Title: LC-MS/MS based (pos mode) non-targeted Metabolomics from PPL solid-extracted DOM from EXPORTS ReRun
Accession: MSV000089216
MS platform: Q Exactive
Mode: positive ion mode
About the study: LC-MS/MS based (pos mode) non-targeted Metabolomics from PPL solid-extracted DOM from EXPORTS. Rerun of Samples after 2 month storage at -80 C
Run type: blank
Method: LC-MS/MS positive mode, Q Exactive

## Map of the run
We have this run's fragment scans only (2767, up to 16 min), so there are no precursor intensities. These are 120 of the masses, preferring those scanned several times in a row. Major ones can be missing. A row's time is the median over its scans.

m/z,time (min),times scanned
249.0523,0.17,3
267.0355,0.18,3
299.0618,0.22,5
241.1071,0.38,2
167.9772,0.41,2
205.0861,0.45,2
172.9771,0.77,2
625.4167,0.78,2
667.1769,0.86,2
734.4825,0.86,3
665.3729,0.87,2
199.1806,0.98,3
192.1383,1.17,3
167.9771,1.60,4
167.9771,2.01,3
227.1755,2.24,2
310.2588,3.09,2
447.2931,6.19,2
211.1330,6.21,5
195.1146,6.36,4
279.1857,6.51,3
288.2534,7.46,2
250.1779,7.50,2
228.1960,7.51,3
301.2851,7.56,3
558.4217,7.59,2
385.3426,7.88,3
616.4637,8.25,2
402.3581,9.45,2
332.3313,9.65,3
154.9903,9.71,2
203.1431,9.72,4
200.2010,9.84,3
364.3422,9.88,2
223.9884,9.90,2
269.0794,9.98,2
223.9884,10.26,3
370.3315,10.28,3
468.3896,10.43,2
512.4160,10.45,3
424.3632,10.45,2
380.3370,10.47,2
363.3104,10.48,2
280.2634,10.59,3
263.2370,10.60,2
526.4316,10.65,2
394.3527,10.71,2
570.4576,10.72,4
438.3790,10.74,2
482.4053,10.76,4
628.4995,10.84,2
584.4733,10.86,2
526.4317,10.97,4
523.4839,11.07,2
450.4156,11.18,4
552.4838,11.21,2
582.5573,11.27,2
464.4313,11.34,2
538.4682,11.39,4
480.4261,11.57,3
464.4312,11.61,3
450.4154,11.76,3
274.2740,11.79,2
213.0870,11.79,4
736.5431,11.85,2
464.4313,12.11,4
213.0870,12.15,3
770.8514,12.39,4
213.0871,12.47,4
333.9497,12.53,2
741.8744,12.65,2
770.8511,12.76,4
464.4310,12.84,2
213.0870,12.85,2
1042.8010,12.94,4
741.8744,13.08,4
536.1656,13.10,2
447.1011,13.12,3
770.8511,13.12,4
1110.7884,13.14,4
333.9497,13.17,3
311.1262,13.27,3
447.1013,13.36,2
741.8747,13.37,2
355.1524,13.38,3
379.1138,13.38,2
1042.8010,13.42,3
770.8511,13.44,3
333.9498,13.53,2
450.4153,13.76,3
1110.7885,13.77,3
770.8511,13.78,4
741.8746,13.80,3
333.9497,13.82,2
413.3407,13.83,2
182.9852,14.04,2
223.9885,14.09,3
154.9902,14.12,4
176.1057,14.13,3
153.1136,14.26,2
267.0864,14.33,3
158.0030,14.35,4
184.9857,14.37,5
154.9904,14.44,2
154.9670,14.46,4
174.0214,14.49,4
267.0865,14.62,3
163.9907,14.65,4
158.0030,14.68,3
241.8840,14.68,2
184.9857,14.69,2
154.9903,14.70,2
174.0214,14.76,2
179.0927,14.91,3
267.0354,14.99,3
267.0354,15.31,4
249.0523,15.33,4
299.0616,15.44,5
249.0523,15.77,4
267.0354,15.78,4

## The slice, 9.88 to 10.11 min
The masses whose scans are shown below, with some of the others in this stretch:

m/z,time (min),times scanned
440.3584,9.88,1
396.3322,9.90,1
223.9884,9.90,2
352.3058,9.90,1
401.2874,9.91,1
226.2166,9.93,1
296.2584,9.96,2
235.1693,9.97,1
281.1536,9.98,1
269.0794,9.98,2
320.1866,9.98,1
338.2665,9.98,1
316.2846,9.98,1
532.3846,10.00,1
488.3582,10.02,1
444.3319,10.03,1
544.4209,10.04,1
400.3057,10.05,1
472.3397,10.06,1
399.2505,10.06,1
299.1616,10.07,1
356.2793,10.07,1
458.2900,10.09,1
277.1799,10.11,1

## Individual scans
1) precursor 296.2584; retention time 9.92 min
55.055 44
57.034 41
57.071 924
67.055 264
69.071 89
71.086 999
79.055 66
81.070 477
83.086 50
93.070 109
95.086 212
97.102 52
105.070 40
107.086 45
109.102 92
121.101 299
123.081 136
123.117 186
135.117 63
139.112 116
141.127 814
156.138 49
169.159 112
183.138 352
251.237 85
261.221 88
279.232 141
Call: Ion C18H34NO2+, likely [M+NH4]+ of C18H30O2; structure open.
Peak formulas, by exact mass:
- 55.055 C4H7+
- 57.034 C3H5O+
- 57.071 C4H9+
- 67.055 C5H7+
- 69.071 C5H9+
- 71.086 C5H11+
- 79.055 C6H7+
- 81.070 C6H9+
- 83.086 C6H11+
- 93.070 C7H9+
- 95.086 C7H11+
- 97.102 C7H13+ (C11H21NO2 lost)
- 105.070 C8H9+
- 107.086 C8H11+ (C10H23NO2 lost)
- 109.102 C8H13+ (C10H21NO2 lost)
- 121.101 C9H13+ (C9H21NO2 lost)
- 123.081 C8H11O+ (C10H23NO lost)
- 123.117 C9H15+ (C9H19NO2 lost)
- 135.117 C10H15+ (C8H19NO2 lost)
- 139.112 C9H15O+ (C9H19NO lost)
- 141.127 C9H17O+ (C9H17NO lost)
- 169.159 C11H21O+ (C7H13NO lost)
- 183.138 C11H19O2+ (C7H15N lost)
- 251.237 C17H31O+ (CH3NO lost)
- 261.221 C18H29O+ (H2O + NH3 lost)

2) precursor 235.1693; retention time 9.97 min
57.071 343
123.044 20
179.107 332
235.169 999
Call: Likely 3,5-Ditert-butyl-4-hydroxybenzaldehyde, CC(C)(C)c1cc(C=O)cc(C(C)(C)C)c1O (C15H22O2, [M+H]+).
Peak formulas, by exact mass:
- 57.071 C4H9+ (piece *C(C)(C)C)
- 123.044 C7H7O2+ (C8H16 lost)
- 179.107 C11H15O2+ (piece *c1cc(C=O)cc(C(C)(C)C)c1O)
- 235.169 C15H23O2+ (precursor)
Possible structures for C15H22O2 [M+H]+ (probability):
- 3,5-Ditert-butyl-4-hydroxybenzaldehyde, CC(C)(C)c1cc(C=O)cc(C(C)(C)C)c1O 88%
- 3,5-Di-tert-butylsalicylaldehyde, CC(C)(C)c1cc(C=O)c(O)c(C(C)(C)C)c1 6%
- not listed 6%

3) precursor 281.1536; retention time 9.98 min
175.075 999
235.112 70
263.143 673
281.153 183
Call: Ion C19H21O2+, likely [M+H]+ of C19H20O2; structure open.
Peak formulas, by exact mass:
- 175.075 C11H11O2+ (C8H10 lost)
- 235.112 C17H15O+ (C2H6O lost)
- 263.143 C19H19O+ (H2O lost)
- 281.153 C19H21O2+ (precursor)

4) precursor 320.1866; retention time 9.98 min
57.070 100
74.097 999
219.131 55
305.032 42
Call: Fragments with one fitting formula: 74.097 C4H12N+, 57.070 C4H9+. Formula candidates: C18H26NO4+ 0.27. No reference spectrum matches.

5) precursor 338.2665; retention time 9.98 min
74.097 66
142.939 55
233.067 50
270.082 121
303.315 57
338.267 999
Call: The ion is C18H37NNaO3+. Another ion of the same compound would help confirm this.

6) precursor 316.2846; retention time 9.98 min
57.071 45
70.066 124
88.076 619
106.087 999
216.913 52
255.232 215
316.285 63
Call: Ion C18H38NO3+, likely [M+H]+ of C18H37NO3; structure open. Likely class: Fatty Acyls.
Peak formulas, by exact mass:
- 57.071 C4H9+
- 70.066 C4H8N+
- 88.076 C4H10NO+
- 106.087 C4H12NO2+
- 255.232 C16H31O2+ (C2H7NO lost)
- 316.285 C18H38NO3+ (precursor)

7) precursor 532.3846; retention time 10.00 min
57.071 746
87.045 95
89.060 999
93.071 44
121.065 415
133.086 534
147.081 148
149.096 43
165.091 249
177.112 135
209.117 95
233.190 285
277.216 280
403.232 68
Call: Likely CC(C)(C)CC(C)(C)c1ccc(OCCOCCOCCOCCOCCOCCOCCO)cc1 (C28H50O8, [M+NH4]+). Likely class: Benzene and substituted derivatives.
Peak formulas, by exact mass:
- 57.071 C4H9+ (piece *C(C)(C)C)
- 87.045 C4H7O2+
- 93.071 C7H9+
- 121.065 C8H9O+
- 147.081 C10H11O+
- 149.096 C10H13O+
- 165.091 C10H13O2+
- 209.117 C12H17O3+
- 233.190 C16H25O+ (piece *CCOc1ccc(C(C)(C)CC(C)(C)C)cc1)
- 277.216 C18H29O2+ (piece *CCOCCOc1ccc(C(C)(C)CC(C)(C)C)cc1)
Possible structures for C28H50O8 [M+NH4]+ (probability):
- CC(C)(C)CC(C)(C)c1ccc(OCCOCCOCCOCCOCCOCCOCCO)cc1 78%
- not listed 22%

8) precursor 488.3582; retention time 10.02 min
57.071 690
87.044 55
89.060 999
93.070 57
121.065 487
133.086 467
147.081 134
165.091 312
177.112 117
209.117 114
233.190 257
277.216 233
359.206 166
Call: Likely CC(C)(C)CC(C)(C)c1ccc(OCCOCCOCCOCCOCCOCCO)cc1 (C26H46O7, [M+NH4]+). Likely class: Benzene and substituted derivatives.
Peak formulas, by exact mass:
- 57.071 C4H9+ (piece *C(C)(C)C)
- 87.044 C4H7O2+
- 93.070 C7H9+
- 121.065 C8H9O+
- 147.081 C10H11O+
- 165.091 C10H13O2+
- 209.117 C12H17O3+
- 233.190 C16H25O+ (piece *CCOc1ccc(C(C)(C)CC(C)(C)C)cc1)
- 359.206 C18H31O7+ (piece *c1ccc(OCCOCCOCCOCCOCCOCCO)cc1)
Possible structures for C26H46O7 [M+NH4]+ (probability):
- CC(C)(C)CC(C)(C)c1ccc(OCCOCCOCCOCCOCCOCCO)cc1 78%
- not listed 22%

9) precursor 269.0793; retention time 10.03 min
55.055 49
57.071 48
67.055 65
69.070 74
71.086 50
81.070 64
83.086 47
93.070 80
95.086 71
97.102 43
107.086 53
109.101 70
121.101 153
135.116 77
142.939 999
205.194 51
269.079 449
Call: Fragments with one fitting formula: 109.101 C8H13+, 107.086 C8H11+, 95.086 C7H11+, 93.070 C7H9+, 81.070 C6H9+, 69.070 C5H9+, 67.055 C5H7+. No formula scored well. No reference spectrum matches.

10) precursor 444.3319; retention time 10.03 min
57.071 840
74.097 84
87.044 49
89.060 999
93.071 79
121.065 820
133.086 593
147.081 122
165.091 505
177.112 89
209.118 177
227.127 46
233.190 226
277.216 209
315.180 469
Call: Likely CC(C)(C)CC(C)(C)c1ccc(OCCOCCOCCOCCOCCO)cc1 (C24H42O6, [M+NH4]+). Likely class: Benzene and substituted derivatives.
Peak formulas, by exact mass:
- 57.071 C4H9+ (piece *C(C)(C)C)
- 87.044 C4H7O2+
- 93.071 C7H9+
- 121.065 C8H9O+
- 147.081 C10H11O+
- 165.091 C10H13O2+
- 209.118 C12H17O3+
- 233.190 C16H25O+ (piece *CCOc1ccc(C(C)(C)CC(C)(C)C)cc1)
Possible structures for C24H42O6 [M+NH4]+ (probability):
- CC(C)(C)CC(C)(C)c1ccc(OCCOCCOCCOCCOCCO)cc1 77%
- not listed 23%

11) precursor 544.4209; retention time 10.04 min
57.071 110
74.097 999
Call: Fragments with one fitting formula: 74.097 C4H12N+. Formula candidates: C30H58NO7+ 0.46. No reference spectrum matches.

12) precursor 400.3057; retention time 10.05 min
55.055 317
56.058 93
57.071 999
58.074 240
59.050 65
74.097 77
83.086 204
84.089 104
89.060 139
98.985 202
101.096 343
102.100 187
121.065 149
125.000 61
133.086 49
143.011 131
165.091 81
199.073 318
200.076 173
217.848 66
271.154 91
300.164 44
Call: Ion C22H42NO5+, likely [M+NH4]+ of C22H38O5; structure open. Likely class: Benzene and substituted derivatives.
Peak formulas, by exact mass:
- 55.055 C4H7+
- 57.071 C4H9+
- 59.050 C3H7O+
- 83.086 C6H11+
- 101.096 C6H13O+
- 121.065 C8H9O+
- 165.091 C10H13O2+
- 271.154 C14H23O5+ (C8H19N lost)
Possible structures for C22H38O5 [M+NH4]+ (probability):
- Triton X-45(n=4), CC(C)(C)CC(C)(C)c1ccc(OCCOCCOCCOCCO)cc1 44%
- not listed 56%

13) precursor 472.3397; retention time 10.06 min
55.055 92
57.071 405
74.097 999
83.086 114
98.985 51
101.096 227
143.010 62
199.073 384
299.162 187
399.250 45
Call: Fragments with one fitting formula: 101.096 C6H13O+, 83.086 C6H11+, 74.097 C4H12N+. No formula scored well. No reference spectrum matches.

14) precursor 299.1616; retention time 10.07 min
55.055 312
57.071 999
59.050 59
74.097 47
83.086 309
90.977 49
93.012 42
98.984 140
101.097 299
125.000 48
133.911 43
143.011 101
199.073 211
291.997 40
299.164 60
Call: The ion is C12H28O6P+. Likely class: Organic phosphoric acids and derivatives.
Peak formulas, by exact mass:
- 55.055 C4H7+
- 57.071 C4H9+
- 59.050 C3H7O+
- 83.086 C6H11+
- 98.984 H4O4P+
- 101.097 C6H13O+ (C6H15O5P lost)
- 125.000 C2H6O4P+ (C10H22O2 lost)
- 143.011 C2H8O5P+ (C10H20O lost)
- 199.073 C6H16O5P+ (C6H12O lost)
- 299.164 C12H28O6P+ (precursor)

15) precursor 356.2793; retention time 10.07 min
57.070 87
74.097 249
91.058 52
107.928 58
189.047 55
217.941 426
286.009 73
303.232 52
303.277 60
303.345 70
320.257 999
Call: The ion is C20H38NO4+. This scan alone may not settle the call.

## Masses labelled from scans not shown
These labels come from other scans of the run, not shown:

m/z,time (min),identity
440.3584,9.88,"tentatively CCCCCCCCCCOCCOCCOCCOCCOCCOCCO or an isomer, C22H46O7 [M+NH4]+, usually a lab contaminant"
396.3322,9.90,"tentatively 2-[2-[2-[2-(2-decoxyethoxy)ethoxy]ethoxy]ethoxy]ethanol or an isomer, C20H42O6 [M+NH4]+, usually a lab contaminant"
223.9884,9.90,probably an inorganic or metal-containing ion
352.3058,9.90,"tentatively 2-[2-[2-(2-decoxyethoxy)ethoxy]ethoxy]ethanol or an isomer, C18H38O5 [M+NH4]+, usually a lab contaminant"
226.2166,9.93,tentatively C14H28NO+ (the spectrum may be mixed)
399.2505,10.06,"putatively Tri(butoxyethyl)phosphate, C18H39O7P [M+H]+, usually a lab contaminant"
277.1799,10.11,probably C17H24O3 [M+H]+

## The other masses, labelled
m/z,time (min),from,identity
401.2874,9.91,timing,"probably [M+Na]+ of the molecule that gives 396.3322 (C20H42O6), usually a lab contaminant"
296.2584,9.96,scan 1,probably C18H30O2 [M+NH4]+
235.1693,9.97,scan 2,"likely 3,5-Ditert-butyl-4-hydroxybenzaldehyde, C15H22O2 [M+H]+, usually a lab contaminant"
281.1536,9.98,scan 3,probably C19H20O2 [M+H]+
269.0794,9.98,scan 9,unknown
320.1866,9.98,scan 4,unknown
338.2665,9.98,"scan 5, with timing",probably [M+Na]+ of the molecule that gives 316.2846 (C18H37NO3)
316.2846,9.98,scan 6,probably C18H37NO3 [M+H]+
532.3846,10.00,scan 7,"likely CC(C)(C)CC(C)(C)c1ccc(OCCOCCOCCOCCOCCOCCOCCO)cc1, C28H50O8 [M+NH4]+, usually a lab contaminant"
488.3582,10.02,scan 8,"likely CC(C)(C)CC(C)(C)c1ccc(OCCOCCOCCOCCOCCOCCO)cc1, C26H46O7 [M+NH4]+, usually a lab contaminant"
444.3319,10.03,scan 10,"likely CC(C)(C)CC(C)(C)c1ccc(OCCOCCOCCOCCOCCO)cc1, C24H42O6 [M+NH4]+, usually a lab contaminant"
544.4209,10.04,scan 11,unknown
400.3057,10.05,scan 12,"probably C22H38O5 [M+NH4]+, in a PEG-type series, so probably a contaminant"
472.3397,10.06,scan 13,unknown
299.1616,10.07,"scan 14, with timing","C12H28O6P+, though it may just be [M+Na]+ of the molecule that gives 277.1799 (C17H24O3)"
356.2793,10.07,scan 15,"probably C20H38NO4+, in a PEG-type series, so probably a contaminant"
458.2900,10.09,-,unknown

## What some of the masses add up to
- At 9.90 min, 2 masses probably come from one molecule, tentatively 2-[2-[2-[2-(2-decoxyethoxy)ethoxy]ethoxy]ethoxy]ethanol or an isomer (C20H42O6), usually a lab contaminant: 396.3322 [M+NH4]+ and 401.2874 [M+Na]+.
- At 9.98 min, 2 masses probably come from one molecule, C18H37NO3: 316.2846 [M+H]+ and 338.2665 [M+Na]+.